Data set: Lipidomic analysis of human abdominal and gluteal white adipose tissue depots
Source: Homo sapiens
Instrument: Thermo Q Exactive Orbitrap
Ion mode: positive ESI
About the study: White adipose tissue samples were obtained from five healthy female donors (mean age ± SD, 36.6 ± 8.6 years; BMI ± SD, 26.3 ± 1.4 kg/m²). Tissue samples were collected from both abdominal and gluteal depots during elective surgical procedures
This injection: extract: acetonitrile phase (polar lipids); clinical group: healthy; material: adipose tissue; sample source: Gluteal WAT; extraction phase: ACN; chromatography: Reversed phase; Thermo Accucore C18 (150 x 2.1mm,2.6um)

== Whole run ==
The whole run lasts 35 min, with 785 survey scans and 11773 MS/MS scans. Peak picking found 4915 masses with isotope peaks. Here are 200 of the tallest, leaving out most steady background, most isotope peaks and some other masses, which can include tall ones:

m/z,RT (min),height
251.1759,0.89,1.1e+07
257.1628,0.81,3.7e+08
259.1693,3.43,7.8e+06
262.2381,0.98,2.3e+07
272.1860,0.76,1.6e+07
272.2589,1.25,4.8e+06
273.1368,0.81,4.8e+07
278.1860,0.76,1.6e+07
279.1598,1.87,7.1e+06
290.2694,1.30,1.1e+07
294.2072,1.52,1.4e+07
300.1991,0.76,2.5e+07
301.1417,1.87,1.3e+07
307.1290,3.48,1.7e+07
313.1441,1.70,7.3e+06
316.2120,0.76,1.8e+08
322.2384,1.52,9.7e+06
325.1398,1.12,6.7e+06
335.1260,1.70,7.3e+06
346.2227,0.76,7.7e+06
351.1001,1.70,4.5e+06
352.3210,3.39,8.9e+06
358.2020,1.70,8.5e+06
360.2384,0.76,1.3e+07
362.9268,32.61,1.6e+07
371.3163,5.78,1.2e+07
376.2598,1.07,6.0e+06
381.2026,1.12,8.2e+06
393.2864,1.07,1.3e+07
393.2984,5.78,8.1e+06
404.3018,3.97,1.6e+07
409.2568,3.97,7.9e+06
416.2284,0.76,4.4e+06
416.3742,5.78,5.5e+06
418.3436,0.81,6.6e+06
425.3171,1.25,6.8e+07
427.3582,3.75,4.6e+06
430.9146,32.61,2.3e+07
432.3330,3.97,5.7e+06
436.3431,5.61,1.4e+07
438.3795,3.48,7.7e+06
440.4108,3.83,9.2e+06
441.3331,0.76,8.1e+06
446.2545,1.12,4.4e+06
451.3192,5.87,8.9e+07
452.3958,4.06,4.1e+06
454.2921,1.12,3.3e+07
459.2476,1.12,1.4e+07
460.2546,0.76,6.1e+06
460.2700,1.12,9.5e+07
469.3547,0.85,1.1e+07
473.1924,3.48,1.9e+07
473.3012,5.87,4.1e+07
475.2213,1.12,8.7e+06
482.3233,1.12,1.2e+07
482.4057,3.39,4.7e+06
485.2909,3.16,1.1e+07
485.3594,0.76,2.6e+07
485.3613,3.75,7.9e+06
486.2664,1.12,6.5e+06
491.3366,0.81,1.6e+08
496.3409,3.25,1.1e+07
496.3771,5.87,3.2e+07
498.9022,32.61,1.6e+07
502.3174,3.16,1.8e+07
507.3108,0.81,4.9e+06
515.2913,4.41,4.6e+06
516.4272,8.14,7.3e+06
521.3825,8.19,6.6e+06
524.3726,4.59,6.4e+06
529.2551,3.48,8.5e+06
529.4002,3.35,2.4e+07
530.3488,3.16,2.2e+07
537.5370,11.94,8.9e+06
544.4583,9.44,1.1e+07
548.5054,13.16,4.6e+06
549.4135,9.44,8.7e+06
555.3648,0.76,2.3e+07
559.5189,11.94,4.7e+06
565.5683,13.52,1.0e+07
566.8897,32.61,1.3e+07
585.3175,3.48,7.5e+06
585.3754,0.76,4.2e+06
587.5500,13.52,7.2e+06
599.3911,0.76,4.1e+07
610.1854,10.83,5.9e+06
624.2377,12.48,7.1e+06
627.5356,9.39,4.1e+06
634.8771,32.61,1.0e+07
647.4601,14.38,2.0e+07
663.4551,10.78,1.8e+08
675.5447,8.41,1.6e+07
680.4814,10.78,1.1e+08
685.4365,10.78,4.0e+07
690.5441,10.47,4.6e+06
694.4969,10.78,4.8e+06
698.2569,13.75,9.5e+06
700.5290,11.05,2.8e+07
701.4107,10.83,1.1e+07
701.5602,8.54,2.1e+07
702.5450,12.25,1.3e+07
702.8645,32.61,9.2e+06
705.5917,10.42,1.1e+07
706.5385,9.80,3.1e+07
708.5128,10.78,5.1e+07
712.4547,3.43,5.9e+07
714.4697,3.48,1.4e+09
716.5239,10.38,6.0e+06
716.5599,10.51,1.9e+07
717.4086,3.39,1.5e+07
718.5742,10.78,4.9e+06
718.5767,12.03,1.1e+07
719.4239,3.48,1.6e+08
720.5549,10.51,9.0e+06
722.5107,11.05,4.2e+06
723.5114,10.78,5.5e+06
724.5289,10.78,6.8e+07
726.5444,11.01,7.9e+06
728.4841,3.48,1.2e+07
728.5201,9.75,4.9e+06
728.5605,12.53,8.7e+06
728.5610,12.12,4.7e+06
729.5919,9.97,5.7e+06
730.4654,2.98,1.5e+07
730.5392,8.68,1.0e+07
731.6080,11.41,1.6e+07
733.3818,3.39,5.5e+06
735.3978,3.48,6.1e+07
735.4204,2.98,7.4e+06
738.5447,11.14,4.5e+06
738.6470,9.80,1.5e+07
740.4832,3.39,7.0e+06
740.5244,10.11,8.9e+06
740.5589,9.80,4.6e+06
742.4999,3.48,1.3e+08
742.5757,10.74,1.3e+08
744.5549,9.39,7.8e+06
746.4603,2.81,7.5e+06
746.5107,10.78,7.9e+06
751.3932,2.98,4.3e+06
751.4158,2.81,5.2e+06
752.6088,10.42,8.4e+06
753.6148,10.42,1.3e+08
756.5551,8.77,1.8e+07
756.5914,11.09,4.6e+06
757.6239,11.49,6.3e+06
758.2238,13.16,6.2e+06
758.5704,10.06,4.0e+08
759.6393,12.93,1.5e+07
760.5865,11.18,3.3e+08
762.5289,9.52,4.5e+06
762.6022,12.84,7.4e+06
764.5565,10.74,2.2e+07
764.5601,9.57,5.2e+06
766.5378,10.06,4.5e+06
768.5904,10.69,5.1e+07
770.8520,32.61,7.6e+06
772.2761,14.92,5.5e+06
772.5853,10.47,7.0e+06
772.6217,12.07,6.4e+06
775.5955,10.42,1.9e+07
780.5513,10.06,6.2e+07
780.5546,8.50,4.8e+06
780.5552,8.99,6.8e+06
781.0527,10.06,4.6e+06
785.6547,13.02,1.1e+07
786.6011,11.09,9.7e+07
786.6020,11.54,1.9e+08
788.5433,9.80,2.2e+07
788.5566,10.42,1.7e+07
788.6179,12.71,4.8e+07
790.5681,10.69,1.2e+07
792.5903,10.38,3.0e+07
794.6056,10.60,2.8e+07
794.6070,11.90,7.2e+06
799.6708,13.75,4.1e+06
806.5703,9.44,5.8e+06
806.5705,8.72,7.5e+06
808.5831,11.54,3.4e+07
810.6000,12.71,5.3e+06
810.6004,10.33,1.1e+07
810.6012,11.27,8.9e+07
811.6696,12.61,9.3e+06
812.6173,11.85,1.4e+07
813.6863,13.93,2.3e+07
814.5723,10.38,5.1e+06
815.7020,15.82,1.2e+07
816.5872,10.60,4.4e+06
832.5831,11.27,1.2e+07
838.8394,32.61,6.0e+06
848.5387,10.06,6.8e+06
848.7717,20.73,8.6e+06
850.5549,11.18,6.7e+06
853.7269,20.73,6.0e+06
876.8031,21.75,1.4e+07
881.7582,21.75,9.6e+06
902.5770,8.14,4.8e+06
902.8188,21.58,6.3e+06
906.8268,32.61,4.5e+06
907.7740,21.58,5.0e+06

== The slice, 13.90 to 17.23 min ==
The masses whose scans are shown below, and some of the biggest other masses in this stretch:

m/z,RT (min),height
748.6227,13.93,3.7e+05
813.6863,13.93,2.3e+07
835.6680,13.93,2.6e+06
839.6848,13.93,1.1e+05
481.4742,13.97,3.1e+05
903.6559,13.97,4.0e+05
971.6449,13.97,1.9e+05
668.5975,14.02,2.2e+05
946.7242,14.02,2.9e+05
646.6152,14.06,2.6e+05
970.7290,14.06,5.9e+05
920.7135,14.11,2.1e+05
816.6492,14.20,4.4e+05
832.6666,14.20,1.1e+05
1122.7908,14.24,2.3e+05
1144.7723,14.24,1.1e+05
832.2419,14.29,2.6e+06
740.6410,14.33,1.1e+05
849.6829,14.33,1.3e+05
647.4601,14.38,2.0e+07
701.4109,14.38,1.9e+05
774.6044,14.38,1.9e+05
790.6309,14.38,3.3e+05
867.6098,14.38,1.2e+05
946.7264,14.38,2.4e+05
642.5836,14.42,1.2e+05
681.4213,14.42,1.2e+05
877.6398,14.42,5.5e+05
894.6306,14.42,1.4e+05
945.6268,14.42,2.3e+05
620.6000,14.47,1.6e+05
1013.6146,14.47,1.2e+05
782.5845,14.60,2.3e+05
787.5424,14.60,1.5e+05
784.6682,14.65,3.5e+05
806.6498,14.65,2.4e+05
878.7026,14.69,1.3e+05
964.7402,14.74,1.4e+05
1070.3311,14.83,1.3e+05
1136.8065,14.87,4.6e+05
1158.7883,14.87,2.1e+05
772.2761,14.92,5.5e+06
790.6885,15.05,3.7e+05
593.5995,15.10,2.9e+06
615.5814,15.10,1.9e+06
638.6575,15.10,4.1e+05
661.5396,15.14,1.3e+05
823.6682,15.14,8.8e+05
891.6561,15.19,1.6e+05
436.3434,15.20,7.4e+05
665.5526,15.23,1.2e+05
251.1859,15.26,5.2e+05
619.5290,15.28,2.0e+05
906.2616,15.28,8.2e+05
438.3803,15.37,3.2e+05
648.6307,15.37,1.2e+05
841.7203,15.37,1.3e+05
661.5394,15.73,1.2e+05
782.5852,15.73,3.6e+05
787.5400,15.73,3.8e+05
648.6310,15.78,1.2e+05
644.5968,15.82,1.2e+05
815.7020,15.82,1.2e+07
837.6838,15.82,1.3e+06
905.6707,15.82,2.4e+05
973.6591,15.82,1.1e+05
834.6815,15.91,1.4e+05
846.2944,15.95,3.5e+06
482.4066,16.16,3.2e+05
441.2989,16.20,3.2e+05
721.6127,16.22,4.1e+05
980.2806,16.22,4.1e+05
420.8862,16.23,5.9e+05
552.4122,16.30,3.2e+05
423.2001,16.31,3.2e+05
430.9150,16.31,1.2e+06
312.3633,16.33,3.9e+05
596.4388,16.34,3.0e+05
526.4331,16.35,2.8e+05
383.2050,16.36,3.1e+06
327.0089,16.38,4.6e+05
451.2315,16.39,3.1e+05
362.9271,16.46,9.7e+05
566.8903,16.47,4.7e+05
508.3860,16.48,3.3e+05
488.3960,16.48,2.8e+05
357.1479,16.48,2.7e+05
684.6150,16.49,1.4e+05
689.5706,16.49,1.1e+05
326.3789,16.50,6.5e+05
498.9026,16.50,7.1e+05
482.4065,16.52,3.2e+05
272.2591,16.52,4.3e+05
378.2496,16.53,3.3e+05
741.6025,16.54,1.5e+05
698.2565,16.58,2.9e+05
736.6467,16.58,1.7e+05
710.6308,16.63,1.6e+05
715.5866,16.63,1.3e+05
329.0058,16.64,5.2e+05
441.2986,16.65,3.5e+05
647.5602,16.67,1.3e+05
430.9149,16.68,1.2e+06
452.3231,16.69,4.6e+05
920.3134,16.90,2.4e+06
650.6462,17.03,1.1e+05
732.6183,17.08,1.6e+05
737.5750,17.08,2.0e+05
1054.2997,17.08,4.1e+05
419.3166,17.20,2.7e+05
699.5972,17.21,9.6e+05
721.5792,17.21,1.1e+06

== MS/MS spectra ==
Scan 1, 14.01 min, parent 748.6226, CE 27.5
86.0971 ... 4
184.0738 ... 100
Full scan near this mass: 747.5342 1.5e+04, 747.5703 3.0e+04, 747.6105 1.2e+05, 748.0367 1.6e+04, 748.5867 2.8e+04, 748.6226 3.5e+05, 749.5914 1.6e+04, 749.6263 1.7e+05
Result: Level 3: PC O-34:0 | C42H86NO7P | [M+H]+.
Fragment ions:
- m/z 86.0971 C5H12N+
- m/z 184.0738 C5H15NO4P+

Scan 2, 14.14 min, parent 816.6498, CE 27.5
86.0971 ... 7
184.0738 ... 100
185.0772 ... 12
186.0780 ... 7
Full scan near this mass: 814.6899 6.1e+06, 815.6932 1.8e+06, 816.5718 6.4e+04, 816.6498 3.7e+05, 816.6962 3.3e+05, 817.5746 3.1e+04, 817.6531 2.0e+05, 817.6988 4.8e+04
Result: C46H91NO8P+; most likely C46H90NO8P as [M+H]+. No structure assigned.
Fragment ions:
- m/z 86.0971 C5H12N+
- m/z 184.0738 C5H15NO4P+

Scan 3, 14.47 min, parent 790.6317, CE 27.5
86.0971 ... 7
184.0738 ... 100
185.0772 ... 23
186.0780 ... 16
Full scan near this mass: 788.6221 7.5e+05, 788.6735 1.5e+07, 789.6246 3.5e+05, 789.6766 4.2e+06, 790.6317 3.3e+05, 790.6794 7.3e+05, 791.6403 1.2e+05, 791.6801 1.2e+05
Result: Composition C44H89NO8P+; not identified further.
Fragment ions:
- m/z 86.0971 C5H12N+
- m/z 184.0738 C5H15NO4P+

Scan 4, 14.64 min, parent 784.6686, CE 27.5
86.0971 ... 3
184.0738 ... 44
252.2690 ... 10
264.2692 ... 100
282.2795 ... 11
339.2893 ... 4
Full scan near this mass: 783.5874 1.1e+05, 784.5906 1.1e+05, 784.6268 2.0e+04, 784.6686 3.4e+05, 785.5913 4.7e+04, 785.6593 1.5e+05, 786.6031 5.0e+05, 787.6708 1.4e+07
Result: The fragments point to hexosylceramide: HexCer 18:1;O2/22:0, C46H89NO8, [M+H]+. Double-bond positions are not determined.
Fragment ions:
- m/z 252.2690 C17H34N+
- m/z 264.2692 C18H34N+
- m/z 282.2795 C18H36NO+

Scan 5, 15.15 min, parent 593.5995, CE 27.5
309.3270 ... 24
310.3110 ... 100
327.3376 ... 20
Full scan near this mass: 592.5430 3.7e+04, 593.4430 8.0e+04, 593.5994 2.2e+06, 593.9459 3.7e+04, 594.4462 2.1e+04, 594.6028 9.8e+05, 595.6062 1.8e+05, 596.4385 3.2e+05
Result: Likely CCCCCCCCCCCCCCCCCC(=O)NCCNC(=O)CCCCCCCCCCCCCCCCC or a close isomer (C38H76N2O2, [M+H]+). Class: Fatty Acyls.
Fragment ions:
- m/z 309.3270 C20H41N2+
- m/z 310.3110 C20H40NO+
- m/z 327.3376 C20H43N2O+

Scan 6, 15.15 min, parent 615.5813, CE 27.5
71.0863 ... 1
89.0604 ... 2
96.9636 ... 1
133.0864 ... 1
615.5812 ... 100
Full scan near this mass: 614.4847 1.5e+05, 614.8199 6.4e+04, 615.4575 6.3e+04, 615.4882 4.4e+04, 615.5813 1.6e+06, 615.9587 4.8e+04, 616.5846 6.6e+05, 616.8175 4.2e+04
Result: Comes out with scan 5, and together they fit one molecule, C38H76N2O2, as [M+H]+ there and [M+Na]+ here. Likely CCCCCCCCCCCCCCCCCC(=O)NCCNC(=O)CCCCCCCCCCCCCCCCC or a close isomer (C38H76N2O2, [M+Na]+). Another ion of the same compound would help confirm this.
Fragment ions:
- m/z 71.0863 C5H11+
- m/z 615.5812 C38H76N2NaO2+ precursor

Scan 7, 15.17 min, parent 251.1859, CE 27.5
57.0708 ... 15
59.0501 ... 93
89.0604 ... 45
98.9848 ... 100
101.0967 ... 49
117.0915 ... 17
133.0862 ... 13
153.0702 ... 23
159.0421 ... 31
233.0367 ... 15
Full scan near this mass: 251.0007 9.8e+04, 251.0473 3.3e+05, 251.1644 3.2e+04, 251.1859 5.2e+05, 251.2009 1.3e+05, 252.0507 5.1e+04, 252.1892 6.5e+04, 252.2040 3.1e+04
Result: C12H27O5+; most likely C12H26O5 as [M+H]+. No structure assigned. The spectrum may be mixed.
Fragment ions:
- m/z 57.0708 C4H9+ loss of C8H18O5
- m/z 59.0501 C3H7O+ loss of C9H20O4
- m/z 89.0604 C4H9O2+ loss of C8H18O3
- m/z 101.0967 C6H13O+ loss of C6H14O4
- m/z 117.0915 C6H13O2+ loss of C6H14O3
- m/z 133.0862 C6H13O3+ loss of C6H14O2

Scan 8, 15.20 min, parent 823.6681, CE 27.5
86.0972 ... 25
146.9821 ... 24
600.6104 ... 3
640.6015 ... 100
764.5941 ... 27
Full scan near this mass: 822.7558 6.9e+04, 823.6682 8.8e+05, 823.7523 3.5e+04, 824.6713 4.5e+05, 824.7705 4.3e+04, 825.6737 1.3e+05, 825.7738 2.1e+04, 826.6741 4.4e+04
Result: C46H93N2NaO6P+; most likely C46H93N2O6P as [M+Na]+. No structure assigned. Class: Sphingolipids.
Fragment ions:
- m/z 86.0972 C5H12N+
- m/z 146.9821 C2H5NaO4P+
- m/z 640.6015 C41H79NNaO2+ loss of C5H14NO4P
- m/z 764.5941 C43H84NNaO6P+ loss of C3H9N

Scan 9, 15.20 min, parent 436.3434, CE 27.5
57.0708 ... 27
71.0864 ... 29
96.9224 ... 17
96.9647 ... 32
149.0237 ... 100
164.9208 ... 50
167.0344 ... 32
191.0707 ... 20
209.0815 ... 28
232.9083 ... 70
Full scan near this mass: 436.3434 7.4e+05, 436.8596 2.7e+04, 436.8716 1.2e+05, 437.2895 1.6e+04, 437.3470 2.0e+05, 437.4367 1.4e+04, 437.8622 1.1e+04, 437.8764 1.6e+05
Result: Tentatively Diisononyl phthalate, CC(C)CCCCCCOC(=O)c1ccccc1C(=O)OCCCCCCC(C)C or a related isomer (C26H42O4, [M+NH4]+).
Fragment ions:
- m/z 57.0708 C4H9+
- m/z 71.0864 C5H11+
- m/z 149.0237 C8H5O3+
- m/z 167.0344 C8H7O4+
- m/z 191.0707 C11H11O3+
- m/z 209.0815 C11H13O4+
Chance of each structure for C26H42O4 [M+NH4]+:
- Diisononyl phthalate, CC(C)CCCCCCOC(=O)c1ccccc1C(=O)OCCCCCCC(C)C: 27%
- 3-O-pentadecyl 1-O-propyl benzene-1,3-dicarboxylate, CCCCCCCCCCCCCCCOC(=O)c1cccc(C(=O)OCCC)c1: 3%
- Dinonyl phthalate, CCCCCCCCCOC(=O)c1ccccc1C(=O)OCCCCCCCCC: 3%
- Octyl decyl phthalate, CCCCCCCCCCOC(=O)c1ccccc1C(=O)OCCCCCCCC: 3%
- something else: 64%

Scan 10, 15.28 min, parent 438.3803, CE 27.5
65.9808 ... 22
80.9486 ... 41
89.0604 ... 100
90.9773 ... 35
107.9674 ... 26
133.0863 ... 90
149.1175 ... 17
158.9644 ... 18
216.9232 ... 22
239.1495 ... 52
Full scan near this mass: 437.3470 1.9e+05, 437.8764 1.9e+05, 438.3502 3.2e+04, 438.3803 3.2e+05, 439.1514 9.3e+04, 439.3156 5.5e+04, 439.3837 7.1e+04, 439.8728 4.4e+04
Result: C23H52NO6+; most likely C23H48O6 as [M+NH4]+. No structure assigned.
Fragment ions:
- m/z 149.1175 C7H17O3+
- m/z 239.1495 C10H23O6+ loss of C13H29N

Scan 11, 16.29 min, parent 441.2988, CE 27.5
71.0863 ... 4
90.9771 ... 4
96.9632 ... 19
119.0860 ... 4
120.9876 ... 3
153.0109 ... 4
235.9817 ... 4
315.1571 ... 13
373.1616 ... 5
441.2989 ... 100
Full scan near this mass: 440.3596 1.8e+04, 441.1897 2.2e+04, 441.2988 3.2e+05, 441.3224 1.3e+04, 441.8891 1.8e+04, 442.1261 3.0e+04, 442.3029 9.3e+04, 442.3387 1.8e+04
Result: Composition C26H42NaO4+; not identified further. Another ion of the same compound would help confirm this.

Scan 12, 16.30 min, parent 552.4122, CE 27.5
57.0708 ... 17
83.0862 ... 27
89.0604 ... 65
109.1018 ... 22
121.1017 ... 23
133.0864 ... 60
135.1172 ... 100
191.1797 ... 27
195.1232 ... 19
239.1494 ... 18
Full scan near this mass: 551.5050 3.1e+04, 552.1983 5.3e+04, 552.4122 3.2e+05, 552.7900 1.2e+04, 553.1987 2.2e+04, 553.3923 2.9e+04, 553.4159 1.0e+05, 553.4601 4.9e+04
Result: Ion formula probably C28H58NO9+.
Fragment ions:
- m/z 57.0708 C4H9+
- m/z 83.0862 C6H11+
- m/z 89.0604 C4H9O2+
- m/z 109.1018 C8H13+
- m/z 121.1017 C9H13+
- m/z 133.0864 C6H13O3+
- m/z 135.1172 C10H15+
- m/z 191.1797 C14H23+
- m/z 195.1232 C8H19O5+
- m/z 239.1494 C10H23O6+

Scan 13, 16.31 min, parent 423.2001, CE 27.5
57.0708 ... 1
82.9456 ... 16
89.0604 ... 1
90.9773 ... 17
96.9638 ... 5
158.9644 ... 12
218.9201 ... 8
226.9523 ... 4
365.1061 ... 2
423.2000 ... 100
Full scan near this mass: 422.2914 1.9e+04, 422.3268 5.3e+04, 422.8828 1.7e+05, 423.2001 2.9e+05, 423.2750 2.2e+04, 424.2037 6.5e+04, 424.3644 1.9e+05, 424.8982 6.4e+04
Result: Composition C20H32NaO8+; not identified further. Another ion of the same compound would help confirm this.

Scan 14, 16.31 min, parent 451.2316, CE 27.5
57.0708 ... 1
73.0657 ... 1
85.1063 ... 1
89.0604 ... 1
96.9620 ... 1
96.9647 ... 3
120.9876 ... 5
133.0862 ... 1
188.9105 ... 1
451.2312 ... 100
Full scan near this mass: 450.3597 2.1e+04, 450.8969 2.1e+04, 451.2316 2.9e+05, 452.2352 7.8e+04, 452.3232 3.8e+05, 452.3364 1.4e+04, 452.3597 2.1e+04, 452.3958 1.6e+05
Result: Composition C22H36NaO8+; not identified further. Another ion of the same compound would help confirm this.

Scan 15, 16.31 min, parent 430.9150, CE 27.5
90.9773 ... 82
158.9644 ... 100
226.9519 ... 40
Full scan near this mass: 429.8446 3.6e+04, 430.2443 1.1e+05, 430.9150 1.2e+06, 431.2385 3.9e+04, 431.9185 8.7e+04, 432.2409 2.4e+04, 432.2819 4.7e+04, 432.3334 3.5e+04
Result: Likely salt cluster ion.

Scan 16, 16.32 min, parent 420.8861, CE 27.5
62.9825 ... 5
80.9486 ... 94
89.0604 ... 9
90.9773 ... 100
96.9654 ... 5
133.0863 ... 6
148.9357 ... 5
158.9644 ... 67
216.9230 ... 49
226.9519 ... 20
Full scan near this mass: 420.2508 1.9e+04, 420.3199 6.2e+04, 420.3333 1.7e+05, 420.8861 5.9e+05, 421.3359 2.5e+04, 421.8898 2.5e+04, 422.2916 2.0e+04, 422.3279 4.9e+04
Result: Likely inorganic or metal-containing ion.

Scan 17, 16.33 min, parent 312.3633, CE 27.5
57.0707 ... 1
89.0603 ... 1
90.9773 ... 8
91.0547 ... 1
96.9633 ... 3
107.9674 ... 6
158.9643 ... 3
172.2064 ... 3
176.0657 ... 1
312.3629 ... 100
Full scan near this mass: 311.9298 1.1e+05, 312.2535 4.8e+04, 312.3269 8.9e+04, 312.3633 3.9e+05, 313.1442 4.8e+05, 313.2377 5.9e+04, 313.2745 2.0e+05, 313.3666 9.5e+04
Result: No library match. No confident formula. By mass alone: 172.2064 C11H26N+, 91.0547 C7H7+, 89.0603 C4H9O2+.

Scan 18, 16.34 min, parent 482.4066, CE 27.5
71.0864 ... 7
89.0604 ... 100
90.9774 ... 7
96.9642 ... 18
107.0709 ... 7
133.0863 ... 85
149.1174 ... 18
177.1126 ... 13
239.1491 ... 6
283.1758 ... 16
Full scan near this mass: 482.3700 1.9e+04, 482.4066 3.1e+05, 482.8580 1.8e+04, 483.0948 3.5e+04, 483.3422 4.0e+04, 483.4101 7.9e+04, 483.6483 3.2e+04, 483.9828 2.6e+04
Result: C25H56NO7+; most likely C25H52O7 as [M+NH4]+. No structure assigned.
Fragment ions:
- m/z 71.0864 C5H11+
- m/z 107.0709 C4H11O3+
- m/z 149.1174 C7H17O3+
- m/z 239.1491 C10H23O6+
- m/z 283.1758 C12H27O7+ loss of C13H29N
Chance of each structure for C25H52O7 [M+NH4]+:
- CCCCCCCCCCCCCOCCOCCOCCOCCOCCOCCO: 15%
- CCCCCCCCCCCC(C)OCCOCCOCCOCCOCCOCCO (in silico): 6%
- something else: 79%

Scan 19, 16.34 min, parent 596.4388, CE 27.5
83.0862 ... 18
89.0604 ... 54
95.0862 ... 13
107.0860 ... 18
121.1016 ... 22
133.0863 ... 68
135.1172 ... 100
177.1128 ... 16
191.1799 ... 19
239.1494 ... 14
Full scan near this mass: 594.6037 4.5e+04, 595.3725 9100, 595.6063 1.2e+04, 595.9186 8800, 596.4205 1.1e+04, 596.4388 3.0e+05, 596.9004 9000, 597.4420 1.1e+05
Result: Ion formula probably C30H62NO10+.
Fragment ions:
- m/z 83.0862 C6H11+
- m/z 89.0604 C4H9O2+
- m/z 95.0862 C7H11+
- m/z 107.0860 C8H11+
- m/z 121.1016 C9H13+
- m/z 133.0863 C6H13O3+
- m/z 135.1172 C10H15+
- m/z 177.1128 C8H17O4+
- m/z 191.1799 C14H23+
- m/z 239.1494 C10H23O6+

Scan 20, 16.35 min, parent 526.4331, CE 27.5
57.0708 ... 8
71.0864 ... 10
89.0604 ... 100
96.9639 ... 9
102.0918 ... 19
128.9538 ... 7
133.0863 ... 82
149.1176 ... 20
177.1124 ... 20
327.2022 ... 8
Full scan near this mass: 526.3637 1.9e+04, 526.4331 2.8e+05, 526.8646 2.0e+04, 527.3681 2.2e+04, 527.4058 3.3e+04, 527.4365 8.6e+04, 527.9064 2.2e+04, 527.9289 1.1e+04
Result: C27H60NO8+; most likely C27H56O8 as [M+NH4]+. No structure assigned.
Fragment ions:
- m/z 57.0708 C4H9+
- m/z 71.0864 C5H11+
- m/z 149.1176 C7H17O3+
- m/z 327.2022 C14H31O8+ loss of C13H29N
Chance of each structure for C27H56O8 [M+NH4]+:
- CCCCCCCCCCCCCOCCOCCOCCOCCOCCOCCOCCO: 23%
- CC(C)CCCCCCCCCCOCCOCCOCCOCCOCCOCCOCCO: 7%
- CCCCCCCCCCCC(C)OCCOCCOCCOCCOCCOCCOCCO (in silico): 4%
- something else: 66%

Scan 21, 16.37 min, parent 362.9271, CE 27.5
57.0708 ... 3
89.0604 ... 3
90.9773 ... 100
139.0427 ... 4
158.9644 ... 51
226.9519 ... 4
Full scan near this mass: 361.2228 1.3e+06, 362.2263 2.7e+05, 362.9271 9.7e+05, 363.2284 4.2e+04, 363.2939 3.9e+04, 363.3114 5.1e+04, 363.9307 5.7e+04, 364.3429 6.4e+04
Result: Likely salt cluster ion.

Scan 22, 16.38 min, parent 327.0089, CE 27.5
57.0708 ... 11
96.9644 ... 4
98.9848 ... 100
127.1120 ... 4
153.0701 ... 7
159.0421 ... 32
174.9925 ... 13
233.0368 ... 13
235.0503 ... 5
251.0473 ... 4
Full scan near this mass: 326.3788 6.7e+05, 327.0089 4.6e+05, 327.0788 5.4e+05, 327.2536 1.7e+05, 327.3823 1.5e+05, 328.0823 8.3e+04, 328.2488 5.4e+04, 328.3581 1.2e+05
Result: Ion formula probably C9H19Cl3O4P+. The spectrum may be mixed.

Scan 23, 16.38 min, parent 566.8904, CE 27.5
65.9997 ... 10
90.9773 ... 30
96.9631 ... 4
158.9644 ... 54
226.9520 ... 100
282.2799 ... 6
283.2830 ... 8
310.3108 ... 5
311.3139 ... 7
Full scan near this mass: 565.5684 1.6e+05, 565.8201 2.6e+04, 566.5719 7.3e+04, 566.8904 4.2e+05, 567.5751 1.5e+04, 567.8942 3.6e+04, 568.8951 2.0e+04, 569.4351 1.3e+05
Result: Likely salt cluster ion.

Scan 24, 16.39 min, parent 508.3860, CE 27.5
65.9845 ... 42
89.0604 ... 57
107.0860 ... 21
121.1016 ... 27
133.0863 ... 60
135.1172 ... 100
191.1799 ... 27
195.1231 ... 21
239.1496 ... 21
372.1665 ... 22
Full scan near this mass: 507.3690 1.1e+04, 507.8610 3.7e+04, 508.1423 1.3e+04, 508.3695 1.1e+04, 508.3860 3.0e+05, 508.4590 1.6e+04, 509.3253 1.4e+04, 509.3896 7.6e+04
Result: C26H54NO8+; most likely C26H50O8 as [M+NH4]+. No structure assigned.
Fragment ions:
- m/z 89.0604 C4H9O2+
- m/z 107.0860 C8H11+
- m/z 121.1016 C9H13+
- m/z 133.0863 C6H13O3+
- m/z 135.1172 C10H15+
- m/z 191.1799 C14H23+
- m/z 195.1231 C8H19O5+
- m/z 239.1496 C10H23O6+

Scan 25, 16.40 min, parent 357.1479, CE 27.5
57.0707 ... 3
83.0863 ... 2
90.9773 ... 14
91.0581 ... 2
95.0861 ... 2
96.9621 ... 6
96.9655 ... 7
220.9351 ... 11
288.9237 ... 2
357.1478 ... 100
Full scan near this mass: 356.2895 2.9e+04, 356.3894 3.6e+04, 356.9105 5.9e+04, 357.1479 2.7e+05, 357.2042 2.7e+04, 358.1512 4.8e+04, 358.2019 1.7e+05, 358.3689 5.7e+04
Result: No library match. No confident formula. By mass alone: 95.0861 C7H11+, 83.0863 C6H11+.

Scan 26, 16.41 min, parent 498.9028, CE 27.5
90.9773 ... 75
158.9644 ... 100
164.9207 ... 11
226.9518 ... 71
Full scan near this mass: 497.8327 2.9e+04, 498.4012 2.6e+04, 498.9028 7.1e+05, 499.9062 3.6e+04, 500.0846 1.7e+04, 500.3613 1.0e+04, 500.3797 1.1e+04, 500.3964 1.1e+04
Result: Likely salt cluster ion.

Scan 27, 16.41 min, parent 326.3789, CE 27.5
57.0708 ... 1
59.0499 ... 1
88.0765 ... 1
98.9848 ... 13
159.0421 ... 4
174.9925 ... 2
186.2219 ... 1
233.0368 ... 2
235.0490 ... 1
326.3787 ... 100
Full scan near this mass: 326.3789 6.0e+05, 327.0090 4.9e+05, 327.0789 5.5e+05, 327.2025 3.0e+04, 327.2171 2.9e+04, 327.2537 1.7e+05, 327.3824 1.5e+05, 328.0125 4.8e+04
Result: Ion formula probably C22H48N+.

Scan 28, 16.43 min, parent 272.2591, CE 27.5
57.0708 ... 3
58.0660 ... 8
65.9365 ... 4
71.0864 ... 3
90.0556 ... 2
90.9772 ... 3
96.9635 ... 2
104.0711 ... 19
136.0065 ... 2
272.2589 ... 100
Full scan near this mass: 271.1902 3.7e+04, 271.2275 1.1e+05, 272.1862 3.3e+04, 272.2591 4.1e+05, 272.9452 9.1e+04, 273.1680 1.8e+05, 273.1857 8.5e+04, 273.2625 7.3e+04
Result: Tentatively 2-(Dodecyldimethylammonio)acetate, CCCCCCCCCCCC[N+](C)(C)CC(=O)[O-] or a related isomer (C16H33NO2, [M+H]+).
Fragment ions:
- m/z 57.0708 C4H9+
- m/z 58.0660 C3H8N+
- m/z 71.0864 C5H11+
- m/z 90.0556 C3H8NO2+ loss of C13H26
- m/z 104.0711 C4H10NO2+ loss of C12H24
- m/z 272.2589 C16H34NO2+ precursor

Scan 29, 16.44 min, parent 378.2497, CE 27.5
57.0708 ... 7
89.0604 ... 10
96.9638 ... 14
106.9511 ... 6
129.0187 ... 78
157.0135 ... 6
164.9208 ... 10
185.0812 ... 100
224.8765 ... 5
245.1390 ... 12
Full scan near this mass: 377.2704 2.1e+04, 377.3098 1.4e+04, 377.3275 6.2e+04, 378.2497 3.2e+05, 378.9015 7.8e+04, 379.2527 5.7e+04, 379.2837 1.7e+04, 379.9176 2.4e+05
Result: [M+NH4]+ of C18H32O7, probably Tributyl citrate, CCCCOC(=O)CC(O)(CC(=O)OCCCC)C(=O)OCCCC.
Fragment ions:
- m/z 57.0708 C4H9+ (piece *CCCC)
- m/z 89.0604 C4H9O2+
- m/z 129.0187 C5H5O4+
- m/z 157.0135 C6H5O5+
- m/z 185.0812 C9H13O4+
- m/z 245.1390 C12H21O5+ (piece *C(O)(CC(=O)OCCCC)C(=O)OCCCC)
Chance of each structure for C18H32O7 [M+NH4]+:
- Tributyl citrate, CCCCOC(=O)CC(O)(CC(=O)OCCCC)C(=O)OCCCC: 72%
- tris(2-methylpropyl) 2-hydroxypropane-1,2,3-tricarboxylate, CC(C)COC(=O)CC(O)(CC(=O)OCC(C)C)C(=O)OCC(C)C: 5%
- dibutyl 2-(1-butylperoxyethenyl)-2-hydroxybutanedioate, C=C(OOCCCC)C(O)(CC(=O)OCCCC)C(=O)OCCCC: 3%
- something else: 20%

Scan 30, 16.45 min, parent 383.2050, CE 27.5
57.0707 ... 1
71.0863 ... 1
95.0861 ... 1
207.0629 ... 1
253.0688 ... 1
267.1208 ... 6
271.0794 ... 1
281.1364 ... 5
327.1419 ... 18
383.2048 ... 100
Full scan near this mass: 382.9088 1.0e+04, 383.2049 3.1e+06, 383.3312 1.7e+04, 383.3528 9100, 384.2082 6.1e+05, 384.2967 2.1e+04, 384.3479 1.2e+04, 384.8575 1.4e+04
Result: [M+Na]+ of C18H32O7, probably Tributyl citrate, CCCCOC(=O)CC(O)(CC(=O)OCCCC)C(=O)OCCCC.
Fragment ions:
- m/z 207.0629 C9H12NaO4+ loss of C9H20O3
- m/z 253.0688 C10H14NaO6+ loss of C8H18O
- m/z 267.1208 C12H20NaO5+ loss of C6H12O2
- m/z 271.0794 C10H16NaO7+ loss of C8H16
- m/z 281.1364 C13H22NaO5+ loss of C5H10O2
- m/z 327.1419 C14H24NaO7+ loss of C4H8
- m/z 383.2048 C18H32NaO7+ precursor
Chance of each structure for C18H32O7 [M+Na]+:
- Tributyl citrate, CCCCOC(=O)CC(O)(CC(=O)OCCCC)C(=O)OCCCC: 89%
- tris(2-methylpropyl) 2-hydroxypropane-1,2,3-tricarboxylate, CC(C)COC(=O)CC(O)(CC(=O)OCC(C)C)C(=O)OCC(C)C: 6%
- something else: 5%

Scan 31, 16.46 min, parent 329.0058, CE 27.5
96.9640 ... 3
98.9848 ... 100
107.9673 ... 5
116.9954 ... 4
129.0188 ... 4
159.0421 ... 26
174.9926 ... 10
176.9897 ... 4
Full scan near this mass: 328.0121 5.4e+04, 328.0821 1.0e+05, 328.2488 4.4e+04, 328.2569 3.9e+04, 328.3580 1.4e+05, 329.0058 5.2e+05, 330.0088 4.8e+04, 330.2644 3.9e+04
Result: Ion formula probably C9H19Cl3O4P+. What was isolated is the M+2 isotope of that ion.

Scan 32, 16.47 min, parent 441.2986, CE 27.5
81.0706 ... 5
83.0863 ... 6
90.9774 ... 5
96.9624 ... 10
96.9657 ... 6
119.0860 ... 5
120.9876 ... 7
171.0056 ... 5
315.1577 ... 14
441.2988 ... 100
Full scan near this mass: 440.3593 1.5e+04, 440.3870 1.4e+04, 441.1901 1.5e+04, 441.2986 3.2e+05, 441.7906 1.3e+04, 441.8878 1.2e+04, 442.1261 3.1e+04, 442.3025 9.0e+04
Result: Composition C26H42NaO4+; not identified further. Another ion of the same compound would help confirm this.

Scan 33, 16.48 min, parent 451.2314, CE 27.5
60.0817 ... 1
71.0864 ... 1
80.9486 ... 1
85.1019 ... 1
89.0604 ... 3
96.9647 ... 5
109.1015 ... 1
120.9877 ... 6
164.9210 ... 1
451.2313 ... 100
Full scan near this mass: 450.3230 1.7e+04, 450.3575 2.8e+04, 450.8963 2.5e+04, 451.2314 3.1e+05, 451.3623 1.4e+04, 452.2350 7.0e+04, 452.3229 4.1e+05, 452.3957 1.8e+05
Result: Composition C22H36NaO8+; not identified further. Another ion of the same compound would help confirm this.

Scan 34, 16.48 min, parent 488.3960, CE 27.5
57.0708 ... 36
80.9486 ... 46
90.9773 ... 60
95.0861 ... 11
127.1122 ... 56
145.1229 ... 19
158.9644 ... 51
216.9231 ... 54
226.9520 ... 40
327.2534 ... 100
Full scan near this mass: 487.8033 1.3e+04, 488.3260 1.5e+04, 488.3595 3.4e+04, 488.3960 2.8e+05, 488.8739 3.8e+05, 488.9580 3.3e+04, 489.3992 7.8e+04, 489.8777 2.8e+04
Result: Ion formula probably C27H54NO6+. The spectrum may be mixed.

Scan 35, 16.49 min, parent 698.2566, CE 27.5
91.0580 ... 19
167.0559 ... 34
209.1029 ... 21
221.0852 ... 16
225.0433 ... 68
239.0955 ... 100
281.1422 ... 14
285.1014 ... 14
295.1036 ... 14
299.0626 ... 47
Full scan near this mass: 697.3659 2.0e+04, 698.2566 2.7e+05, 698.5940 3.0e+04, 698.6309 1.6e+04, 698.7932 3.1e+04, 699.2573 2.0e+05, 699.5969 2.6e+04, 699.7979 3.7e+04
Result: Likely siloxane background ion.

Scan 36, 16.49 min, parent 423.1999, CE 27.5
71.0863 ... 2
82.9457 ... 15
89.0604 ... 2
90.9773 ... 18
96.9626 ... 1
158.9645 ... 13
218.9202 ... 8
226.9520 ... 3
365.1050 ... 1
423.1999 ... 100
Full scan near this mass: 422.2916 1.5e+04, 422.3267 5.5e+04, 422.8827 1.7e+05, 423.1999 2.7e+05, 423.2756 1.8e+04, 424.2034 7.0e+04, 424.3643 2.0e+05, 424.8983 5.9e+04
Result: Composition C20H32NaO8+; not identified further. Another ion of the same compound would help confirm this.

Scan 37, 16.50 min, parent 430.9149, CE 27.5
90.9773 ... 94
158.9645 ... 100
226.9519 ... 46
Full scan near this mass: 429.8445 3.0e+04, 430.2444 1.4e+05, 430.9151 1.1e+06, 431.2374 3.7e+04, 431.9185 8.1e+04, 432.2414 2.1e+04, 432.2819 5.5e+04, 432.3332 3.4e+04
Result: Likely salt cluster ion.

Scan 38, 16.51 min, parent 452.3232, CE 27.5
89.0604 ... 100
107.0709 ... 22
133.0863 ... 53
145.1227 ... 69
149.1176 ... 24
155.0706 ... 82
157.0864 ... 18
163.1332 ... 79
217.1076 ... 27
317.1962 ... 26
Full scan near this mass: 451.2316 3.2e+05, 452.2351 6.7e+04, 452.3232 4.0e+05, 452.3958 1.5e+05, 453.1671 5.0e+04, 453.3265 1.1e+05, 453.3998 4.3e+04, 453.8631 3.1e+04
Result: [M+NH4]+ of C22H42O8, probably Bis[2-(2-butoxyethoxy)ethyl] hexandioate, CCCCOCCOCCOC(=O)CCCCC(=O)OCCOCCOCCCC.
Fragment ions:
- m/z 89.0604 C4H9O2+
- m/z 107.0709 C4H11O3+
- m/z 133.0863 C6H13O3+
- m/z 145.1227 C8H17O2+ (piece *CCOCCOCCCC)
- m/z 149.1176 C7H17O3+
- m/z 155.0706 C8H11O3+
- m/z 157.0864 C8H13O3+
- m/z 163.1332 C8H19O3+ (piece *OCCOCCOCCCC)
- m/z 217.1076 C10H17O5+
Chance of each structure for C22H42O8 [M+NH4]+:
- Bis[2-(2-butoxyethoxy)ethyl] hexandioate, CCCCOCCOCCOC(=O)CCCCC(=O)OCCOCCOCCCC: 72%
- something else: 28%

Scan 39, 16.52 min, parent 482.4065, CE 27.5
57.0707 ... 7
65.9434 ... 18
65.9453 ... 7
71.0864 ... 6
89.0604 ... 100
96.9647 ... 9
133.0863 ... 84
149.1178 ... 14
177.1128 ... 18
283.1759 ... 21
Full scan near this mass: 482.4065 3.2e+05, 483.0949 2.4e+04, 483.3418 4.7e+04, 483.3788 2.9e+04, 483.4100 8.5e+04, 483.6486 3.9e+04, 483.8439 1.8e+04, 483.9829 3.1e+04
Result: C25H56NO7+; most likely C25H52O7 as [M+NH4]+. No structure assigned.
Fragment ions:
- m/z 57.0707 C4H9+
- m/z 71.0864 C5H11+
- m/z 149.1178 C7H17O3+
- m/z 283.1759 C12H27O7+ loss of C13H29N
Chance of each structure for C25H52O7 [M+NH4]+:
- CCCCCCCCCCCCCOCCOCCOCCOCCOCCOCCO: 23%
- CCCCCCCCCCCC(C)OCCOCCOCCOCCOCCOCCO (in silico): 8%
- something else: 69%

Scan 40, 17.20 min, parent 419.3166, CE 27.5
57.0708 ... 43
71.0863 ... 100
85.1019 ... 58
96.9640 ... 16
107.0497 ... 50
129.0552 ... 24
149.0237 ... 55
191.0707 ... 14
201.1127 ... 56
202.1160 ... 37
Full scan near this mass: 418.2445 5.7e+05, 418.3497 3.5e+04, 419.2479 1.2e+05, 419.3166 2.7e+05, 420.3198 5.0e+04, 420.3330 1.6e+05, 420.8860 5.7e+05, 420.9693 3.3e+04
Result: C26H43O4+; most likely C26H42O4 as [M+H]+. No structure assigned.
Fragment ions:
- m/z 57.0708 C4H9+
- m/z 71.0863 C5H11+
- m/z 85.1019 C6H13+
- m/z 107.0497 C7H7O+
- m/z 129.0552 C6H9O3+
- m/z 149.0237 C8H5O3+
- m/z 191.0707 C11H11O3+
- m/z 201.1127 C10H17O4+
Chance of each structure for C26H42O4 [M+H]+:
- Maxacalcitol, C=C1C(=CC=C2CCCC3(C)C2CCC3C(C)OCCC(C)(C)O)CC(O)CC1O: 35%
- Diisononyl phthalate, CC(C)CCCCCCOC(=O)c1ccccc1C(=O)OCCCCCCC(C)C: 6%
- bis(4,5-dimethylheptyl) benzene-1,2-dicarboxylate, CCC(C)C(C)CCCOC(=O)c1ccccc1C(=O)OCCCC(C)C(C)CC: 5%
- Octyl decyl phthalate, CCCCCCCCCCOC(=O)c1ccccc1C(=O)OCCCCCCCC: 4%
- bis(4,5,5-trimethylhexyl) benzene-1,2-dicarboxylate, CC(CCCOC(=O)c1ccccc1C(=O)OCCCC(C)C(C)(C)C)C(C)(C)C: 3%
- something else: 47%

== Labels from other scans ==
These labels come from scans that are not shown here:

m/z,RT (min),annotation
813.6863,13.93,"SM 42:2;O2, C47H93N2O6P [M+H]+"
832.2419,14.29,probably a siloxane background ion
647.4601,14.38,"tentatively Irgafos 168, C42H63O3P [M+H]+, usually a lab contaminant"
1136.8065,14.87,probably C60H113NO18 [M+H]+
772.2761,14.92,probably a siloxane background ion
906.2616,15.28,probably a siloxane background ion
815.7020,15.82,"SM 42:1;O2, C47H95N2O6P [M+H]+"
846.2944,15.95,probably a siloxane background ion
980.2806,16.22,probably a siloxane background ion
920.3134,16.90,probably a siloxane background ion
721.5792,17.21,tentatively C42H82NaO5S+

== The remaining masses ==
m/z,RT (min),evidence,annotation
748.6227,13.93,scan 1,"PC O-34:0, C42H86NO7P [M+H]+"
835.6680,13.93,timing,probably [M+Na]+ of the molecule that gives 813.6863 (SM 42:2;O2)
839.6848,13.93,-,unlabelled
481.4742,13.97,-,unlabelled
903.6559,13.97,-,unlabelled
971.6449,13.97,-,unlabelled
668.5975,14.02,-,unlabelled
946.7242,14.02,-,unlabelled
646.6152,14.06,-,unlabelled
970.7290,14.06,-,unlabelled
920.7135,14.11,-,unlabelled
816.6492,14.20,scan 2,probably C46H90NO8P [M+H]+
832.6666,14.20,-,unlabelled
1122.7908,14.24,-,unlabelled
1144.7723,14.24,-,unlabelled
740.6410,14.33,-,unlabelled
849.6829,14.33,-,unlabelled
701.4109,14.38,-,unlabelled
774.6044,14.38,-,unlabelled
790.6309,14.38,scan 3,C44H89NO8P+
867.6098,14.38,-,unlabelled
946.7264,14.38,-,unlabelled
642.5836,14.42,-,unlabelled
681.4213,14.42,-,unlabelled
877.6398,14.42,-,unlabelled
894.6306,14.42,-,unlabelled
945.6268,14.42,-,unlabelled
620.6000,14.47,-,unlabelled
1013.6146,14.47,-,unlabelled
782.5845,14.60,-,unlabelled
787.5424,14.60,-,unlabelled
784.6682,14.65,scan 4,"HexCer 18:1;O2/22:0, C46H89NO8 [M+H]+"
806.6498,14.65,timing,probably [M+Na]+ of the molecule that gives 784.6682 (HexCer 18:1;O2/22:0)
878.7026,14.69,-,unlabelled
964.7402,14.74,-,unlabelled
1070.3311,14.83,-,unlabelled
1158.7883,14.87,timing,probably [M+Na]+ of the molecule that gives 1136.8065 (C60H113NO18)
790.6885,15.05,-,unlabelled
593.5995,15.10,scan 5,"likely CCCCCCCCCCCCCCCCCC(=O)NCCNC(=O)CCCCCCCCCCCCCCCCC or an isomer, C38H76N2O2 [M+H]+, usually a lab contaminant"
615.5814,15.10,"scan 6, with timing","probably [M+Na]+ of the molecule that gives 593.5995 (C38H76N2O2), usually a lab contaminant"
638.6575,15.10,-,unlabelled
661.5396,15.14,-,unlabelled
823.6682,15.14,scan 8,probably C46H93N2O6P [M+Na]+
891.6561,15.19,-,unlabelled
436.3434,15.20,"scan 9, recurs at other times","tentatively Diisononyl phthalate or an isomer, C26H42O4 [M+NH4]+, usually a lab contaminant (perhaps background, or a peak's tail)"
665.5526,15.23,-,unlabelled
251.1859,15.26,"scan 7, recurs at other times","probably C12H26O5 [M+H]+ (the spectrum may be mixed) (perhaps background, or a peak's tail)"
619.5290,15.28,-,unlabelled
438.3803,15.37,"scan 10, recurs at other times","probably C23H48O6 [M+NH4]+ (perhaps background, or a peak's tail)"
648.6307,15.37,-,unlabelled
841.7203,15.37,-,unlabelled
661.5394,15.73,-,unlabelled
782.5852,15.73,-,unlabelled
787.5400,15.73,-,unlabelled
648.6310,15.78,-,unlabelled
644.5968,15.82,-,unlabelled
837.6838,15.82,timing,probably [M+Na]+ of the molecule that gives 815.7020 (SM 42:1;O2)
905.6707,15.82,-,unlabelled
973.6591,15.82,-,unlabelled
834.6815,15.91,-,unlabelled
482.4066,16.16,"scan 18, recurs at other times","probably C25H52O7 [M+NH4]+ (perhaps background, or a peak's tail)"
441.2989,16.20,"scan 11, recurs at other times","probably C26H42NaO4+ (perhaps background, or a peak's tail)"
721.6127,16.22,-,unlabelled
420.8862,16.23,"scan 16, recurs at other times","probably an inorganic or metal-containing ion (perhaps background, or a peak's tail)"
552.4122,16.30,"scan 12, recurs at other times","tentatively C28H58NO9+ (perhaps background, or a peak's tail)"
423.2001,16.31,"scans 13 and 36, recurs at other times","probably C20H32NaO8+ (perhaps background, or a peak's tail)"
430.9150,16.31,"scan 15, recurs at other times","probably a salt cluster ion (perhaps background, or a peak's tail)"
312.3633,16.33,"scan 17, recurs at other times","unlabelled (perhaps background, or a peak's tail)"
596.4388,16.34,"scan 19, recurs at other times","tentatively C30H62NO10+ (perhaps background, or a peak's tail)"
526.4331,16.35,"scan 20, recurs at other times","probably C27H56O8 [M+NH4]+ (perhaps background, or a peak's tail)"
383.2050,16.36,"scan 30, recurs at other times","likely Tributyl citrate, C18H32O7 [M+Na]+, usually a lab contaminant (perhaps background, or a peak's tail)"
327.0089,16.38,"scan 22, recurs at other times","tentatively C9H19Cl3O4P+ (the spectrum may be mixed) (perhaps background, or a peak's tail)"
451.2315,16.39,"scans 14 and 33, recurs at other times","probably C22H36NaO8+ (perhaps background, or a peak's tail)"
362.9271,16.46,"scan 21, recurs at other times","probably a salt cluster ion (perhaps background, or a peak's tail)"
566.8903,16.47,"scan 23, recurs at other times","probably a salt cluster ion (perhaps background, or a peak's tail)"
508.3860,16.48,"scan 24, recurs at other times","probably C26H50O8 [M+NH4]+ (perhaps background, or a peak's tail)"
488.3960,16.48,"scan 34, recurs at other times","tentatively C27H54NO6+ (the spectrum may be mixed) (perhaps background, or a peak's tail)"
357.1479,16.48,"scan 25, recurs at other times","unlabelled (perhaps background, or a peak's tail)"
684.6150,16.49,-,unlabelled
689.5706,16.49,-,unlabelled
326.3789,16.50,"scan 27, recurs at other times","tentatively C22H48N+ (perhaps background, or a peak's tail)"
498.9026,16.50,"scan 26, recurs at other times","probably a salt cluster ion (perhaps background, or a peak's tail)"
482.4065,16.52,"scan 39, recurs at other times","probably C25H52O7 [M+NH4]+ (perhaps background, or a peak's tail)"
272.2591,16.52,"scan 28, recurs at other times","tentatively 2-(Dodecyldimethylammonio)acetate or an isomer, C16H33NO2 [M+H]+, usually a lab contaminant (perhaps background, or a peak's tail)"
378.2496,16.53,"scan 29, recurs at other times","likely Tributyl citrate, C18H32O7 [M+NH4]+, usually a lab contaminant (perhaps background, or a peak's tail)"
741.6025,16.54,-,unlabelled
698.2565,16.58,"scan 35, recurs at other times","probably a siloxane background ion (perhaps background, or a peak's tail)"
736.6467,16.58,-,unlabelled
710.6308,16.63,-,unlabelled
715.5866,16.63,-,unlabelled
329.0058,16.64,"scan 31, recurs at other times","perhaps an isotope peak of C9H19Cl3O4P+ (perhaps background, or a peak's tail)"
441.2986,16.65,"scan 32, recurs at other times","probably C26H42NaO4+ (perhaps background, or a peak's tail)"
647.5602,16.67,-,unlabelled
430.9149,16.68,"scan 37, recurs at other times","probably a salt cluster ion (perhaps background, or a peak's tail)"
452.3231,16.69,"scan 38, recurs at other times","likely Bis[2-(2-butoxyethoxy)ethyl] hexandioate, C22H42O8 [M+NH4]+, usually a lab contaminant (perhaps background, or a peak's tail)"
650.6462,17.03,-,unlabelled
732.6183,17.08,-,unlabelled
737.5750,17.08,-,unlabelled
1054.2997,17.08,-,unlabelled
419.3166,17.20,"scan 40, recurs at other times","probably C26H42O4 [M+H]+ (perhaps background, or a peak's tail)"
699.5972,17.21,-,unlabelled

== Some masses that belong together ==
- At 13.93 min, 2 masses probably come from one molecule, SM 42:2;O2 (C47H93N2O6P): 813.6863 [M+H]+ and 835.6680 [M+Na]+.
- At 14.65 min, 2 masses probably come from one molecule, HexCer 18:1;O2/22:0 (C46H89NO8): 784.6682 [M+H]+ and 806.6498 [M+Na]+.
- At 14.87 min, 2 masses probably come from one molecule, C60H113NO18: 1136.8065 [M+H]+ and 1158.7883 [M+Na]+.
- At 15.10 min, 2 masses probably come from one molecule, likely CCCCCCCCCCCCCCCCCC(=O)NCCNC(=O)CCCCCCCCCCCCCCCCC or an isomer (C38H76N2O2), usually a lab contaminant: 593.5995 [M+H]+ and 615.5814 [M+Na]+.
- At 15.82 min, 2 masses probably come from one molecule, SM 42:1;O2 (C47H95N2O6P): 815.7020 [M+H]+ and 837.6838 [M+Na]+.